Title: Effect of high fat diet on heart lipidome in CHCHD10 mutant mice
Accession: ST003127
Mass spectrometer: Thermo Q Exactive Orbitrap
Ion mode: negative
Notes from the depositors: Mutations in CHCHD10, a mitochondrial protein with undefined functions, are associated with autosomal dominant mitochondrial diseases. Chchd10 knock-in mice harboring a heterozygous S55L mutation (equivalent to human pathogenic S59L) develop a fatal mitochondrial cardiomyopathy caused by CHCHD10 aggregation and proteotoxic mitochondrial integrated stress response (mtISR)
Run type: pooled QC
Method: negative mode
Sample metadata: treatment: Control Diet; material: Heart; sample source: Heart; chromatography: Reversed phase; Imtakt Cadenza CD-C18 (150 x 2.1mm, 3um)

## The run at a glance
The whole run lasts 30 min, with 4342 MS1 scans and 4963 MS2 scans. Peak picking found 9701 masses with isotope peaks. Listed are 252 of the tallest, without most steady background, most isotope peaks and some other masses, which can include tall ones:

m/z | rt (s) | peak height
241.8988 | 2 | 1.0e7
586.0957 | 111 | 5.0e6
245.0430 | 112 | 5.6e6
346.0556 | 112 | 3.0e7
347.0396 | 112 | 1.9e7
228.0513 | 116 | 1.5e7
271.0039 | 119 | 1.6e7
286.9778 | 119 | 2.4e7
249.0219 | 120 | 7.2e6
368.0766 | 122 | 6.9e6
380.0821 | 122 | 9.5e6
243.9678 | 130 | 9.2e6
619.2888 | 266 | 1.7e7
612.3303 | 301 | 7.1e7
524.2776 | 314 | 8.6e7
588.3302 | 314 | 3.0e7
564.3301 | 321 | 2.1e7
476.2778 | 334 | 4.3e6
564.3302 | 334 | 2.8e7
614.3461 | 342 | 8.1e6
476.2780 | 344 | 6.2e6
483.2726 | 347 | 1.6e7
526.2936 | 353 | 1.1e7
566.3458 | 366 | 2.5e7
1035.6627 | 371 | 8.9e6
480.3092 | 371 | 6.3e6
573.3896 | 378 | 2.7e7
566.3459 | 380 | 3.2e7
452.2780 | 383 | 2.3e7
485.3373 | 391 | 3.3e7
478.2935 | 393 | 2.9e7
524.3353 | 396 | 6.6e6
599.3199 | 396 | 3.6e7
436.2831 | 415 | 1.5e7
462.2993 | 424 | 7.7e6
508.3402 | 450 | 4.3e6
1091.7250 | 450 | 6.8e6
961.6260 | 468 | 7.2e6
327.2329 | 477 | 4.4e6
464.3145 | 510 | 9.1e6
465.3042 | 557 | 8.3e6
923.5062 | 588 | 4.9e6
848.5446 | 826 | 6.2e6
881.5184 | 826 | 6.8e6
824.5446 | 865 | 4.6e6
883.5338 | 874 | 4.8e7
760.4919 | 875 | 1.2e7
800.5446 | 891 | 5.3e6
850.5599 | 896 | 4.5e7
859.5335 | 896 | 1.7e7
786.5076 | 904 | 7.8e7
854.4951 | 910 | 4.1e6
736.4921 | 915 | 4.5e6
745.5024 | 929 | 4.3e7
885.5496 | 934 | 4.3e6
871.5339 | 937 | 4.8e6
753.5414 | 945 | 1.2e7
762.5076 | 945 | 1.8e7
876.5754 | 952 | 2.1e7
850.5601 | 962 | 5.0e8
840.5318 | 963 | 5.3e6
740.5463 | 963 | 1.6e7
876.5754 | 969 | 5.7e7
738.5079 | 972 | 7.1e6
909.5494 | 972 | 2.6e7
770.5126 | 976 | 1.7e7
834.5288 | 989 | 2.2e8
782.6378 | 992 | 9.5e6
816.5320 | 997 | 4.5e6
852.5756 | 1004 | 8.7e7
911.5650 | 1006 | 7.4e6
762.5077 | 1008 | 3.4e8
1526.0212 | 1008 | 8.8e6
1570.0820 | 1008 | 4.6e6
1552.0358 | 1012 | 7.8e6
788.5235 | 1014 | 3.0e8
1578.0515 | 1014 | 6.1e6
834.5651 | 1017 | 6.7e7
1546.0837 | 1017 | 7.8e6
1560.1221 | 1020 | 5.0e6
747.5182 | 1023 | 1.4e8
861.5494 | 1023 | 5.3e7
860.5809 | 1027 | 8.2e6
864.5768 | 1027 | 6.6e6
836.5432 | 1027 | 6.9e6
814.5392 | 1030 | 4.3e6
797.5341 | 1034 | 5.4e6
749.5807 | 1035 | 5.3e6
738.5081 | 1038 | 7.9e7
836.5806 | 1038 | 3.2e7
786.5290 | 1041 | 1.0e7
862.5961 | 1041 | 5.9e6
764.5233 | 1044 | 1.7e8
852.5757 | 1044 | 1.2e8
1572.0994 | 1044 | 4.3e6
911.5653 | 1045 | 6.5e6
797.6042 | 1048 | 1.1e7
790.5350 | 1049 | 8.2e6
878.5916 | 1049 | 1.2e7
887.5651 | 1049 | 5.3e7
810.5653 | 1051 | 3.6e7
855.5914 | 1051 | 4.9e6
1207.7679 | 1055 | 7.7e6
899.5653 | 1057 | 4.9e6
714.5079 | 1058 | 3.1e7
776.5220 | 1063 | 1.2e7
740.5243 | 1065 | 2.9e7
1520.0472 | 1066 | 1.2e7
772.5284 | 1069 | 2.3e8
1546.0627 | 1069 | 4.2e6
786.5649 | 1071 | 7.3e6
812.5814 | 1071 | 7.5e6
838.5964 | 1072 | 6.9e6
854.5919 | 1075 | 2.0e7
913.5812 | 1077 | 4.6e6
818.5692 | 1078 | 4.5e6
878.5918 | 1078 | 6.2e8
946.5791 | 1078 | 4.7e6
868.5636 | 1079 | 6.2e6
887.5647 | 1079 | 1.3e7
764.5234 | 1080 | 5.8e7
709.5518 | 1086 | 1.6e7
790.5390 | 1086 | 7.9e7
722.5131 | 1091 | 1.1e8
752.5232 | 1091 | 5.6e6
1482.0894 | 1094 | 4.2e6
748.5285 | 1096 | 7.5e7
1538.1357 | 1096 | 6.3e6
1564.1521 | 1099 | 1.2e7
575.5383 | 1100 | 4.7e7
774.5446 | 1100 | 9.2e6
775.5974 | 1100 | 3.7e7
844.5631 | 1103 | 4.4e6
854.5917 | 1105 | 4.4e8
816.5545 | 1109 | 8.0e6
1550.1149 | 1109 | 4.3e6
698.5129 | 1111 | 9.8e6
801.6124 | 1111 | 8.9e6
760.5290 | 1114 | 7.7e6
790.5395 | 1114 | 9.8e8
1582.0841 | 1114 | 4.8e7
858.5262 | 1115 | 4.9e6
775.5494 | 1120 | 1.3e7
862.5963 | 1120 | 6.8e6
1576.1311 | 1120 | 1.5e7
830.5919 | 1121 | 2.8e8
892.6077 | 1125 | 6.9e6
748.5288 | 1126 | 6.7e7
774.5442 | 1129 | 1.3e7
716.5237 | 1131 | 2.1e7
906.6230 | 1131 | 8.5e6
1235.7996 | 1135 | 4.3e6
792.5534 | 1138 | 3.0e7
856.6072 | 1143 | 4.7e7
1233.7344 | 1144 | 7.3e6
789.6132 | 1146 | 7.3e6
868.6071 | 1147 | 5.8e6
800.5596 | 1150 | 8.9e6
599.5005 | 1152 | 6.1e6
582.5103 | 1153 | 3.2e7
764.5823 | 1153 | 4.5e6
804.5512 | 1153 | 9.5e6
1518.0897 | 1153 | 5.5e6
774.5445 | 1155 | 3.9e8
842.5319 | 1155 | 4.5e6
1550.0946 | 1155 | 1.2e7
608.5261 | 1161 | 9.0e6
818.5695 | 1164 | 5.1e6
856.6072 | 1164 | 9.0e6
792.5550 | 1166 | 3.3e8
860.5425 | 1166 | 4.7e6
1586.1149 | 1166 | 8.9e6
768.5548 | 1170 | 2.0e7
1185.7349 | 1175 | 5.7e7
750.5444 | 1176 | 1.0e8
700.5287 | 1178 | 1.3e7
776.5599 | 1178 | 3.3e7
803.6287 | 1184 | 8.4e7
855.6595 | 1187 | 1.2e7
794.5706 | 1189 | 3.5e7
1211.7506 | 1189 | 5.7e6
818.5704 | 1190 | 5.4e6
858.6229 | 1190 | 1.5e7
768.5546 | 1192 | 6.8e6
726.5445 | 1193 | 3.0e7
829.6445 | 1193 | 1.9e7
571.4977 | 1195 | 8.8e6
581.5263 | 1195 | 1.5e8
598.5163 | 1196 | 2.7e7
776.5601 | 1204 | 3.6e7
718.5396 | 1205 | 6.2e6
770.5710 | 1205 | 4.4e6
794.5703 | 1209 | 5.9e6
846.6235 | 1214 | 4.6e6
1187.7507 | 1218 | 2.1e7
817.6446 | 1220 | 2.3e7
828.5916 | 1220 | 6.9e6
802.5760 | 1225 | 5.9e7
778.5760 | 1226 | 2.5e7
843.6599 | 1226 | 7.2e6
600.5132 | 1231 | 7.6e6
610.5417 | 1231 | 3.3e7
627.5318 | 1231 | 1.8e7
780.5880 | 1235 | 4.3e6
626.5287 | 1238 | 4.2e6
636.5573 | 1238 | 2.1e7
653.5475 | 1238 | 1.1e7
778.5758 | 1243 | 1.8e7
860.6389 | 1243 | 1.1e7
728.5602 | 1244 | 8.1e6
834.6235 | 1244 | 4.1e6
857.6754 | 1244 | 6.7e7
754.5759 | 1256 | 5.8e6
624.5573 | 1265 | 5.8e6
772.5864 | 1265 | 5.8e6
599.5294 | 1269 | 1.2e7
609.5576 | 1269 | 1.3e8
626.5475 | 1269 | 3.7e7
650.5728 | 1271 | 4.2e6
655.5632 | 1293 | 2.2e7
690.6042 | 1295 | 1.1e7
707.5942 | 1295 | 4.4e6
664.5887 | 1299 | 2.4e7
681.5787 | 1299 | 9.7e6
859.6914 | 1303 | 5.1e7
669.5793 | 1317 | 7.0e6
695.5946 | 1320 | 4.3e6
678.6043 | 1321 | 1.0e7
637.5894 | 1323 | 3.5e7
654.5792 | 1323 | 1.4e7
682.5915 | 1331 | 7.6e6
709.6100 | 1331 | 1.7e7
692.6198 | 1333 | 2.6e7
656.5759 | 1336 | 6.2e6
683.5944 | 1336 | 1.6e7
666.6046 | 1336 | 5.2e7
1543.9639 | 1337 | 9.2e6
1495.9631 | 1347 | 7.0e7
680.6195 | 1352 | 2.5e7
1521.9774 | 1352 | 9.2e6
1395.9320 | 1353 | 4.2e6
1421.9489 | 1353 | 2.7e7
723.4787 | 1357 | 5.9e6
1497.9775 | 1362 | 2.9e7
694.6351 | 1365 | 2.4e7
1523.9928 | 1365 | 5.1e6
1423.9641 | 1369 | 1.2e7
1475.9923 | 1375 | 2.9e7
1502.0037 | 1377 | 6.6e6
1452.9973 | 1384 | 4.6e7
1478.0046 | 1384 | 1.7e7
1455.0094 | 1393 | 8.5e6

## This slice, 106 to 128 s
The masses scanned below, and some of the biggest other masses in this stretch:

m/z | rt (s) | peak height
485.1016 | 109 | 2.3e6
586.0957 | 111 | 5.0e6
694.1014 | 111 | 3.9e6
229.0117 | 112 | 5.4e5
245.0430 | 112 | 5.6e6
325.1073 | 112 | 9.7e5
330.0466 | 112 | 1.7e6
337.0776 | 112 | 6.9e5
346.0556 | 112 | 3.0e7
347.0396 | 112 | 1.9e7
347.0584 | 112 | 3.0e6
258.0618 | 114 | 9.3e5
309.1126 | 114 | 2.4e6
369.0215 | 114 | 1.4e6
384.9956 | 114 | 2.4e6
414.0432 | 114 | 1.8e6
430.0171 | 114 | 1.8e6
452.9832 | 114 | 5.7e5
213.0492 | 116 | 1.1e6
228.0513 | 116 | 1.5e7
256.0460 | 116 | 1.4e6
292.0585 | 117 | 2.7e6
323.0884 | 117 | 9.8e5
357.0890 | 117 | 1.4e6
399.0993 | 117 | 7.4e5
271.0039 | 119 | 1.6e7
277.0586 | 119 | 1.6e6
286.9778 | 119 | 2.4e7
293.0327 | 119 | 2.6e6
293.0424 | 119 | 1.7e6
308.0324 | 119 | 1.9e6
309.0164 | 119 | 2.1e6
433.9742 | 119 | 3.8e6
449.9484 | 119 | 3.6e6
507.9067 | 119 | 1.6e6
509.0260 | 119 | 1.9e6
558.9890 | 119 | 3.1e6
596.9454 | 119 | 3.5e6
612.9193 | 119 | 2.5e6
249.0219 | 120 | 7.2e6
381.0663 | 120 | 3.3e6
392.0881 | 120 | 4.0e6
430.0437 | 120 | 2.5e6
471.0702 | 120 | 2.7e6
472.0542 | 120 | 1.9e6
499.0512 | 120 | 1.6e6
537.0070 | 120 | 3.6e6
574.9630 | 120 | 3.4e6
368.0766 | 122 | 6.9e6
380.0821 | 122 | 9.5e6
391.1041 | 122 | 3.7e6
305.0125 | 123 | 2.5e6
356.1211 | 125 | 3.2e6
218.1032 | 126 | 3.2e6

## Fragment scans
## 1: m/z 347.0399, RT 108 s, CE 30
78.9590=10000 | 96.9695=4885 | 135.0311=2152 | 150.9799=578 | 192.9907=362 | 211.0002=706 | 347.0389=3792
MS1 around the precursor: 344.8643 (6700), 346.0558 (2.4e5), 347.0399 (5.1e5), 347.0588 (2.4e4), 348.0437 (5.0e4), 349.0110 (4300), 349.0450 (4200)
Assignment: Inosine-5'-monophosphate, C10H13N4O8P, [M-H]-, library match (level 2). SMILES O=c1[nH]cnc2c1ncn2C1OC(COP(=O)(O)O)C(O)C1O. (Purine nucleotides).
Annotated peaks:
  m/z 78.9590 O3P- metaphosphate
  m/z 96.9695 H2O4P- dihydrogen phosphate
  m/z 135.0311 C5H3N4O-
  m/z 150.9799 C3H4O5P-
  m/z 192.9907 C5H6O6P-
  m/z 347.0389 C10H12N4O8P- precursor

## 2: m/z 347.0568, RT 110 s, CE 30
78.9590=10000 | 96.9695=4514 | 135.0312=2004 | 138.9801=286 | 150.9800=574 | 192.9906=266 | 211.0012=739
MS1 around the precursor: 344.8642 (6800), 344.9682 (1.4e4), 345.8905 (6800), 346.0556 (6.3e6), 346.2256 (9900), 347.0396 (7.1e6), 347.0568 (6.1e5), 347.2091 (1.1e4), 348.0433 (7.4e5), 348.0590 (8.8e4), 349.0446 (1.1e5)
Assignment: Reads as inorganic or metal-containing ion. (p = 0.80) The spectrum may be mixed.

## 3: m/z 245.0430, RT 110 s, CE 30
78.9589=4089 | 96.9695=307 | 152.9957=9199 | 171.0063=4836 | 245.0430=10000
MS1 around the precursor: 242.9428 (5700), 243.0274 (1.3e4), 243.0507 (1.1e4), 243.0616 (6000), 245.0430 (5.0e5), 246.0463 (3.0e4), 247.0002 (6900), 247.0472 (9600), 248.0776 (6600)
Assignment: Ion formula C6H14O8P-; adduct and structure open. (p = 1.00).
Annotated peaks:
  m/z 78.9589 O3P-
  m/z 152.9957 C3H6O5P-
  m/z 171.0063 C3H8O6P-
  m/z 245.0430 C6H14O8P- precursor

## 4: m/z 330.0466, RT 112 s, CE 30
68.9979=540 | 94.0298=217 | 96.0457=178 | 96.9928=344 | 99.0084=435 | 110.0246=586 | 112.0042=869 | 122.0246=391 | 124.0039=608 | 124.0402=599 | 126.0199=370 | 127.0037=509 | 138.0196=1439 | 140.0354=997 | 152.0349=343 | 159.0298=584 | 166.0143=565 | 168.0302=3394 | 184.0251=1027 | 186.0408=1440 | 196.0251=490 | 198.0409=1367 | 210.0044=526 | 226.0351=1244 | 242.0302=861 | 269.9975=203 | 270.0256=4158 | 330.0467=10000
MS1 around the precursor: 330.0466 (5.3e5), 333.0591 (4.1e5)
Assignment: Level 4: C12H12NO10-.
Annotated peaks:
  m/z 68.9979 C3HO2-
  m/z 94.0298 C5H4NO-
  m/z 96.0457 C5H6NO-
  m/z 96.9928 C4HO3-
  m/z 99.0084 C4H3O3-
  m/z 110.0246 C5H4NO2-
  m/z 112.0042 C4H2NO3-
  m/z 122.0246 C6H4NO2-
  m/z 124.0402 C6H6NO2-
  m/z 126.0199 C5H4NO3-
  m/z 127.0037 C5H3O4-
  m/z 138.0196 C6H4NO3-
  m/z 140.0354 C6H6NO3-
  m/z 152.0349 C7H6NO3-
  m/z 159.0298 C6H7O5-
  m/z 166.0143 C7H4NO4-
  m/z 168.0302 C7H6NO4-
  m/z 184.0251 C7H6NO5-
  m/z 186.0408 C7H8NO5-
  m/z 196.0251 C8H6NO5-
  m/z 198.0409 C8H8NO5-
  m/z 226.0351 C9H8NO6-
  m/z 242.0302 C9H8NO7-
  m/z 270.0256 C10H8NO8-
  m/z 330.0467 C12H12NO10- precursor

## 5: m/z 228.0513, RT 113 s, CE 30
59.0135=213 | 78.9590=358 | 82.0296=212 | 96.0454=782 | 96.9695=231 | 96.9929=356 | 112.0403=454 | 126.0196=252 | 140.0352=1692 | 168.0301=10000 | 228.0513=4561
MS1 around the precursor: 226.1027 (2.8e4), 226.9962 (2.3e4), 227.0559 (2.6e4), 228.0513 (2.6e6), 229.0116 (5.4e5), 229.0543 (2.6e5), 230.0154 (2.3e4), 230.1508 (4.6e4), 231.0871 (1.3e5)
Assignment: Ion formula C9H10NO6-; adduct and structure open. (p = 1.00).
Annotated peaks:
  m/z 96.0454 C5H6NO-
  m/z 112.0403 C5H6NO2-
  m/z 140.0352 C6H6NO3-
  m/z 168.0301 C7H6NO4-
  m/z 228.0513 C9H10NO6- precursor

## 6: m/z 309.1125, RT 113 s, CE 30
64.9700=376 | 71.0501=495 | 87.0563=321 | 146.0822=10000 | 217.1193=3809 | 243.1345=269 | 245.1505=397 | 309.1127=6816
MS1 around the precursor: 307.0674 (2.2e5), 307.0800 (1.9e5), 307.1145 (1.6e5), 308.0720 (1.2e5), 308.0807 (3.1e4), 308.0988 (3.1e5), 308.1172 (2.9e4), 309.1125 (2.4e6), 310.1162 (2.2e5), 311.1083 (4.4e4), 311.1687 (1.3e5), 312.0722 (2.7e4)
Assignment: Ion C11H21N2O6S-, likely [M-H]- of C11H22N2O6S; structure open. (p = 0.99). Likely class: Carboxylic acids and derivatives.
Annotated peaks:
  m/z 71.0501 C4H7O-
  m/z 146.0822 C6H12NO3-
  m/z 217.1193 C9H17N2O4-
  m/z 309.1127 C11H21N2O6S- precursor
Chance of each structure for C11H22N2O6S [M-H]-:
  23% CC(C)(CO)C(O)C(=O)NCCC(=O)NCCS(=O)O (in silico)
  77% something else

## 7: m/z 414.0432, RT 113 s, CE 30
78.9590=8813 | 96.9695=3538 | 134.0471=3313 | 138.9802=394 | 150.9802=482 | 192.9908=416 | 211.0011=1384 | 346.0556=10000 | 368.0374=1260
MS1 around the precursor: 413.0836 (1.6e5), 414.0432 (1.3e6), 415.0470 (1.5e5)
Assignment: Ion formula C11H14N5NaO9P-; adduct and structure open. (p = 0.98). Likely class: Purine nucleotides. Another ion of the same compound would help confirm this.
Annotated peaks:
  m/z 78.9590 O3P-
  m/z 96.9695 H2O4P-
  m/z 150.9802 C3H4O5P-
  m/z 346.0556 C10H13N5O7P-
  m/z 368.0374 C10H12N5NaO7P-

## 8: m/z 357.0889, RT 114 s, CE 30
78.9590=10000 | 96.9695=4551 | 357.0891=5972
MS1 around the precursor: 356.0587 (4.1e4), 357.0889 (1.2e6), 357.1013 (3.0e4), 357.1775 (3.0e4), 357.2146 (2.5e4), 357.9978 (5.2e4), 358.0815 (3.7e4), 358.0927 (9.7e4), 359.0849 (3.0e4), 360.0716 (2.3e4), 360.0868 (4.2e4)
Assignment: [M-H]- of C11H23N2O7PS, probably Phosphopantetheine, CC(C)(COP(=O)(O)O)C(O)C(=O)NCCC(=O)NCCS. (p = 0.79).
Annotated peaks:
  m/z 78.9590 O3P- metaphosphate
  m/z 96.9695 H2O4P- dihydrogen phosphate
  m/z 357.0891 C11H22N2O7PS- precursor
Chance of each structure for C11H23N2O7PS [M-H]-:
  79% Phosphopantetheine, CC(C)(COP(=O)(O)O)C(O)C(=O)NCCC(=O)NCCS
  21% something else

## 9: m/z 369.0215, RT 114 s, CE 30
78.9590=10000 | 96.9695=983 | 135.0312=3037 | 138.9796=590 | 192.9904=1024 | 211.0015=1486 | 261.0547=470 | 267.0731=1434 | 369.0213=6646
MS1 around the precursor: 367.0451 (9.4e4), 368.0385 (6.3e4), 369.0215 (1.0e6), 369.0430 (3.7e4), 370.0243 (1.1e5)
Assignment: Elutes with scan 1, and together they fit one molecule, C10H13N4O8P, as [M-H]- there and [M+Na-2H]- here. [M+Na-2H]- of C10H13N4O8P, probably Inosine-5'-monophosphate, O=c1nc[nH]c2c1ncn2C1OC(COP(=O)(O)O)C(O)C1O. (p = 0.85). Likely class: Purine nucleotides. Another ion of the same compound would help confirm this.
Annotated peaks:
  m/z 78.9590 O3P- metaphosphate
  m/z 96.9695 H2O4P- dihydrogen phosphate
  m/z 211.0015 C5H8O7P-
  m/z 267.0731 C10H11N4O5-
  m/z 369.0213 C10H11N4NaO8P- precursor

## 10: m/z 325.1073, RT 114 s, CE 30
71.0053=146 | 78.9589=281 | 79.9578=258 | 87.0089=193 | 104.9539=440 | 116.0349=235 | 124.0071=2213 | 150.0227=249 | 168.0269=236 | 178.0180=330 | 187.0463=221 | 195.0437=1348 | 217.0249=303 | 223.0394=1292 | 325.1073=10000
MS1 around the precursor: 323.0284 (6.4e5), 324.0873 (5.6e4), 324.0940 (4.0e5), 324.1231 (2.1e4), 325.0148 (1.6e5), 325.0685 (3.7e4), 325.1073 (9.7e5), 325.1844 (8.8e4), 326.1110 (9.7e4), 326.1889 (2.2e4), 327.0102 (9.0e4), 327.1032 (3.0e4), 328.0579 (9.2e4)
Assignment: [M-H]- of C11H22N2O7S, probably CC(C)(CO)C(O)C(=O)NCCC(=O)NCCS(=O)(=O)O. (p = 0.75). Likely class: Carboxylic acids and derivatives.
Annotated peaks:
  m/z 87.0089 C3H3O3-
  m/z 116.0349 C4H6NO3-
  m/z 124.0071 C2H6NO3S- taurine
  m/z 150.0227 C4H8NO3S-
  m/z 178.0180 C5H8NO4S-
  m/z 195.0437 C5H11N2O4S-
  m/z 223.0394 C6H11N2O5S-
  m/z 325.1073 C11H21N2O7S- precursor
Chance of each structure for C11H22N2O7S [M-H]-:
  75% CC(C)(CO)C(O)C(=O)NCCC(=O)NCCS(=O)(=O)O
  25% something else

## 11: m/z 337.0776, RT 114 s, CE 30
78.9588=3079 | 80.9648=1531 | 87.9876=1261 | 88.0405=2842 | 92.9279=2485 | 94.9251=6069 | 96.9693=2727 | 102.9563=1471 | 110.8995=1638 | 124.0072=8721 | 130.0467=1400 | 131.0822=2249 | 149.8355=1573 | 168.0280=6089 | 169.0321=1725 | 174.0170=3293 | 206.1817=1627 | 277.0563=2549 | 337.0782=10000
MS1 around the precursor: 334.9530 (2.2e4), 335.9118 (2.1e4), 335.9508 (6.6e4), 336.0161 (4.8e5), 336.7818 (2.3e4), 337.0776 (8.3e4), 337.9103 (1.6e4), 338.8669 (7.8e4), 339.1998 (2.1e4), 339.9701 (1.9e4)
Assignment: Best ion formula, uncertain: C12H17O11-. Much of the strong signal is not assigned to this ion.

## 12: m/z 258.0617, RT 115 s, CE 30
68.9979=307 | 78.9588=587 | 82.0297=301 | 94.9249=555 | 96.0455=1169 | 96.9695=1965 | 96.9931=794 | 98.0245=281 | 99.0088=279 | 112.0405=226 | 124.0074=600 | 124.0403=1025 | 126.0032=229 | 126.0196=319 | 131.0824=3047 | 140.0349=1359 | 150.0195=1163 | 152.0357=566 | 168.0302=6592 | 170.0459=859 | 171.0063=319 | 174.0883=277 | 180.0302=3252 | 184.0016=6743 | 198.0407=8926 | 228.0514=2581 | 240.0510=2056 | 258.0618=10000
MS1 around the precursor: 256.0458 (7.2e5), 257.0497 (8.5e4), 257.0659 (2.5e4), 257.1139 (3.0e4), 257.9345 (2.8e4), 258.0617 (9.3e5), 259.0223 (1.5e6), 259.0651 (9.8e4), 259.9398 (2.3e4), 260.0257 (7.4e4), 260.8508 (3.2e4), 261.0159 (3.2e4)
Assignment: Ion formula C10H12NO7-; adduct and structure open. (p = 0.94).
Annotated peaks:
  m/z 96.0455 C5H6NO-
  m/z 96.9931 C4HO3-
  m/z 124.0403 C6H6NO2-
  m/z 140.0349 C6H6NO3-
  m/z 150.0195 C7H4NO3-
  m/z 152.0357 C7H6NO3-
  m/z 168.0302 C7H6NO4-
  m/z 170.0459 C7H8NO4-
  m/z 180.0302 C8H6NO4-
  m/z 184.0016 C7H4O6-•
  m/z 198.0407 C8H8NO5-
  m/z 228.0514 C9H10NO6-
  m/z 240.0510 C10H10NO6-
  m/z 258.0618 C10H12NO7- precursor

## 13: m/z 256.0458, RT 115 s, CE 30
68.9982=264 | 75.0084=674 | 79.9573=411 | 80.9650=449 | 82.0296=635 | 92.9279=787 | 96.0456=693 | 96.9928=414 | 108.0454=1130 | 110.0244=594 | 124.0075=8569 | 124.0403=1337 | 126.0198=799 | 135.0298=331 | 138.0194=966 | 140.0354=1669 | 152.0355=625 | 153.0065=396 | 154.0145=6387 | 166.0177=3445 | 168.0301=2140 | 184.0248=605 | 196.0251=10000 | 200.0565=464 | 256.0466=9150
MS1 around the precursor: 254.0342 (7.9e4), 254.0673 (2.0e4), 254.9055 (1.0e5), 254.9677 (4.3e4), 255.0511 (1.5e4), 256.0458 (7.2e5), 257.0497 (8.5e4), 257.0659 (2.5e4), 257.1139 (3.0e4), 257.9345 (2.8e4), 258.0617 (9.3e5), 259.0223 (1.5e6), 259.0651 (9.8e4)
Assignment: Mass differences fit C2H4O2 to 196.0251.

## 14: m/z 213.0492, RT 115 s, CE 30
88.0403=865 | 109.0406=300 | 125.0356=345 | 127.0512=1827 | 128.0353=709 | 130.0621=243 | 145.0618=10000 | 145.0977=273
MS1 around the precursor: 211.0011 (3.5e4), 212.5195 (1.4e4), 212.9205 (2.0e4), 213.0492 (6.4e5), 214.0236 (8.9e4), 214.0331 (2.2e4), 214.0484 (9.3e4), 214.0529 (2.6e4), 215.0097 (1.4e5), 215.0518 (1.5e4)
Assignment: No confident match or formula.

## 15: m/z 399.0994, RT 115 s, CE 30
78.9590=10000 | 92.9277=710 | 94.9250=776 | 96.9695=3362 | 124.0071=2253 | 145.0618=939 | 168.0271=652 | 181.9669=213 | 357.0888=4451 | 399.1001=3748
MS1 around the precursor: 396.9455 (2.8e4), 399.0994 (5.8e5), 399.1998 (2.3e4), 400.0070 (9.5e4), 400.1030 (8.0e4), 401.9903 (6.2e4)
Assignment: Ion C13H24N2O8PS-, likely [M-H]- of C13H25N2O8PS; structure open. (p = 0.95). Likely class: Carboxylic acids and derivatives.
Annotated peaks:
  m/z 78.9590 O3P-
  m/z 96.9695 H2O4P-
  m/z 124.0071 C2H6NO3S-
  m/z 145.0618 C5H9N2O3-
  m/z 357.0888 C11H22N2O7PS-
  m/z 399.1001 C13H24N2O8PS- precursor
Chance of each structure for C13H25N2O8PS [M-H]-:
  45% S-acetylphosphopantotheine, CC(=O)SCCNC(=O)CCNC(=O)C(O)C(C)(C)COP(=O)(O)O
  55% something else

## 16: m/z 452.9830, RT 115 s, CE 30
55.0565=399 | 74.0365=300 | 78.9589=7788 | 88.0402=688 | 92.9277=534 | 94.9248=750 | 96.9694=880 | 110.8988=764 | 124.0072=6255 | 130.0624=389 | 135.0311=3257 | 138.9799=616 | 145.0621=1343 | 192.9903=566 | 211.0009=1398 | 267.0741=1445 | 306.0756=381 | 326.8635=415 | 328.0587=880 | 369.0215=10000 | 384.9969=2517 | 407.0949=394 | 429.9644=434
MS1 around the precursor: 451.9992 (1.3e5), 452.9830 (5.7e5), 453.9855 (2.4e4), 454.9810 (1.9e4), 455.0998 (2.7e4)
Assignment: No confident match or formula.

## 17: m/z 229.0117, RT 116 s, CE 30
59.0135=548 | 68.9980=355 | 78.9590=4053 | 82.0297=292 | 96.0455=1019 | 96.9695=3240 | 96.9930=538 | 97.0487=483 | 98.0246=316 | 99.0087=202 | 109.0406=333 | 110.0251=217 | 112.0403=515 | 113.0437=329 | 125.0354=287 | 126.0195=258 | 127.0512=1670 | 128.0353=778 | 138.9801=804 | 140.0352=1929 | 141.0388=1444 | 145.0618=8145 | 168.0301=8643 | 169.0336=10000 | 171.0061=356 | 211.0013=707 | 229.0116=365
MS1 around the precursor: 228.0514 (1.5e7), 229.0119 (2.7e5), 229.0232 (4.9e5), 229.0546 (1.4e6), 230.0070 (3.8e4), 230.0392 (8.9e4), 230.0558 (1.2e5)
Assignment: Ion C5H10O8P-, likely [M-H]- of C5H11O8P; structure open. Much of the strong signal is not assigned to this ion. The spectrum may be mixed.

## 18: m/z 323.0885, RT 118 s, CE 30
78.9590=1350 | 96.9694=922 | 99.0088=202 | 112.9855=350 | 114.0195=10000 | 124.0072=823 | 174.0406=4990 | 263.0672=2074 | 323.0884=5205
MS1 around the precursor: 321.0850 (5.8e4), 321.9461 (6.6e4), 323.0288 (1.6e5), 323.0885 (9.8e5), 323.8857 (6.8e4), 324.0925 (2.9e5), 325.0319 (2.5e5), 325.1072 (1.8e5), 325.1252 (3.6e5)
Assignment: Ranked ion formulas (unconfirmed): C14H15N2O7-, score 0.85. The first would be C14H16N2O7 as [M-H]-. Under C14H15N2O7-: assigned product ions: 263.0672 C12H11N2O5-, 174.0406 C6H8NO5-, 114.0195 C4H4NO3-. Mass differences fit C2H4O2 to 263.0672.

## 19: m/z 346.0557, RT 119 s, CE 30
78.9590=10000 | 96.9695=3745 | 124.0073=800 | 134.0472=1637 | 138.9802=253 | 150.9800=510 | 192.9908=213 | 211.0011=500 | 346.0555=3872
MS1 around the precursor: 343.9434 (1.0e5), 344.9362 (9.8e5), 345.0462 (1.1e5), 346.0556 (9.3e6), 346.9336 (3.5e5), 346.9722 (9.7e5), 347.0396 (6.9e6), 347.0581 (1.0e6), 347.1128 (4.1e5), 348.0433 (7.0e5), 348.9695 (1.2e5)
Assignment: Ion formula C10H13N5O7P-; adduct and structure open. (p = 1.00). Likely class: Purine nucleotides.
Annotated peaks:
  m/z 78.9590 O3P-
  m/z 96.9695 H2O4P-
  m/z 134.0472 C5H4N5-
  m/z 150.9800 C3H4O5P-
  m/z 211.0011 C5H8O7P-
  m/z 346.0555 C10H13N5O7P- precursor

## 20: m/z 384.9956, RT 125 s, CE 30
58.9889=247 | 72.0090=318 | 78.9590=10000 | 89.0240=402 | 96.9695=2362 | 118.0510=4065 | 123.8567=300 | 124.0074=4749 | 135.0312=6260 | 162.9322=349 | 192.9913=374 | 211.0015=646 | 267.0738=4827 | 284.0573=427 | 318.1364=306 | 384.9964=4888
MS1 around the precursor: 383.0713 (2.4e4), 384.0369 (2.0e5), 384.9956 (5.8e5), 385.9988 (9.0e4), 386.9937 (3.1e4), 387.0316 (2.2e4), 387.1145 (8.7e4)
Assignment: No annotation.

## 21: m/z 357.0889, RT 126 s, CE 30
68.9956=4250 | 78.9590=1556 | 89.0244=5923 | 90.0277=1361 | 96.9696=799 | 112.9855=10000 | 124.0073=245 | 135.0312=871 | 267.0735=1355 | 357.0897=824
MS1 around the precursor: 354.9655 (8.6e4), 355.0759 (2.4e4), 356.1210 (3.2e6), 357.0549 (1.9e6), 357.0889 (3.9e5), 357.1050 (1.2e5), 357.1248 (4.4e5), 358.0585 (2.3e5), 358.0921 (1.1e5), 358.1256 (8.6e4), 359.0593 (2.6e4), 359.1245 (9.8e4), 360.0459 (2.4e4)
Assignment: Comes out with scan 15, whose fragments include this mass, so it may be a piece formed before the scan. Without that clue: Ion formula C11H22N2O7PS-; adduct and structure open. This scan alone may not settle the call. Much of the strong signal is not assigned to this ion. The spectrum may be mixed.

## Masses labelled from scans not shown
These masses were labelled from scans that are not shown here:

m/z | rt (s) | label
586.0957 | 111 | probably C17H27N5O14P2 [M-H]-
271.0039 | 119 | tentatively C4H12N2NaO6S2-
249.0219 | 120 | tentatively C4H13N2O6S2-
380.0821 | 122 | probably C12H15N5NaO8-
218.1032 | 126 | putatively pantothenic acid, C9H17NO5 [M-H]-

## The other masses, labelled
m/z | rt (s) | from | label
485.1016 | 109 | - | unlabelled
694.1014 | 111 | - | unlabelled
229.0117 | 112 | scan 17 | probably C5H11O8P [M-H]- (the spectrum may be mixed)
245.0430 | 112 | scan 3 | C6H14O8P-
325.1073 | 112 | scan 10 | likely CC(C)(CO)C(O)C(=O)NCCC(=O)NCCS(=O)(=O)O, C11H22N2O7S [M-H]-
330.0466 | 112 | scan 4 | C12H12NO10-
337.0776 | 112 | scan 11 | tentatively C12H17O11- (the spectrum may be mixed)
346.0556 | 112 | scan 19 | C10H13N5O7P-
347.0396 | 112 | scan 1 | putatively Inosine-5'-monophosphate, C10H13N4O8P [M-H]-
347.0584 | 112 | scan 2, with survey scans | probably an isotope peak of 346.0556
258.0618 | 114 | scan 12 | C10H12NO7-
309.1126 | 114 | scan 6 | probably C11H22N2O6S [M-H]-
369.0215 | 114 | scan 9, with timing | probably [M+Na-2H]- of the molecule that gives 347.0396 (putatively Inosine-5'-monophosphate)
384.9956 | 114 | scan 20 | unlabelled
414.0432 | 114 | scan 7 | probably C11H14N5NaO9P-
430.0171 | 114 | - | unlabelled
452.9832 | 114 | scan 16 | unlabelled
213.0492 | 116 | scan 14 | unlabelled
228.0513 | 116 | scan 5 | C9H10NO6-
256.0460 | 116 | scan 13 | unlabelled
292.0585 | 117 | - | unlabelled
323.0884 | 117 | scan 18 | unlabelled
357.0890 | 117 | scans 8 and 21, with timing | likely Phosphopantetheine, C11H23N2O7PS [M-H]-, though it may just be an in-source fragment of the molecule that gives 399.0993 (C13H25N2O8PS)
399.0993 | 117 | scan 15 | probably C13H25N2O8PS [M-H]-
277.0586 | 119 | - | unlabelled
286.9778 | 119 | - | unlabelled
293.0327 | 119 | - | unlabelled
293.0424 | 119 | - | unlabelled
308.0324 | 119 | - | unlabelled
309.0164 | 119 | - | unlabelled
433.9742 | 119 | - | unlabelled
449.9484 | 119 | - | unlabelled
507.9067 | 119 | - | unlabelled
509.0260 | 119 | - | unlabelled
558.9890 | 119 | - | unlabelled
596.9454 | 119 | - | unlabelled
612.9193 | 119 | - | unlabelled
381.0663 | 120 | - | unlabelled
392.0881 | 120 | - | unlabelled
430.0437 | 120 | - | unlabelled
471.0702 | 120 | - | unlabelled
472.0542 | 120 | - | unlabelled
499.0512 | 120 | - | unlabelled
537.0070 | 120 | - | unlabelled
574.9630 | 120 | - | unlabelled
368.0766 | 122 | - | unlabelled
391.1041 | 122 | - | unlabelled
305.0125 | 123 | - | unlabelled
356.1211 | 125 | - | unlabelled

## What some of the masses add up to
- At 112 s, 2 masses probably come from one molecule, putatively Inosine-5'-monophosphate (C10H13N4O8P): 347.0396 [M-H]- and 369.0215 [M+Na-2H]-.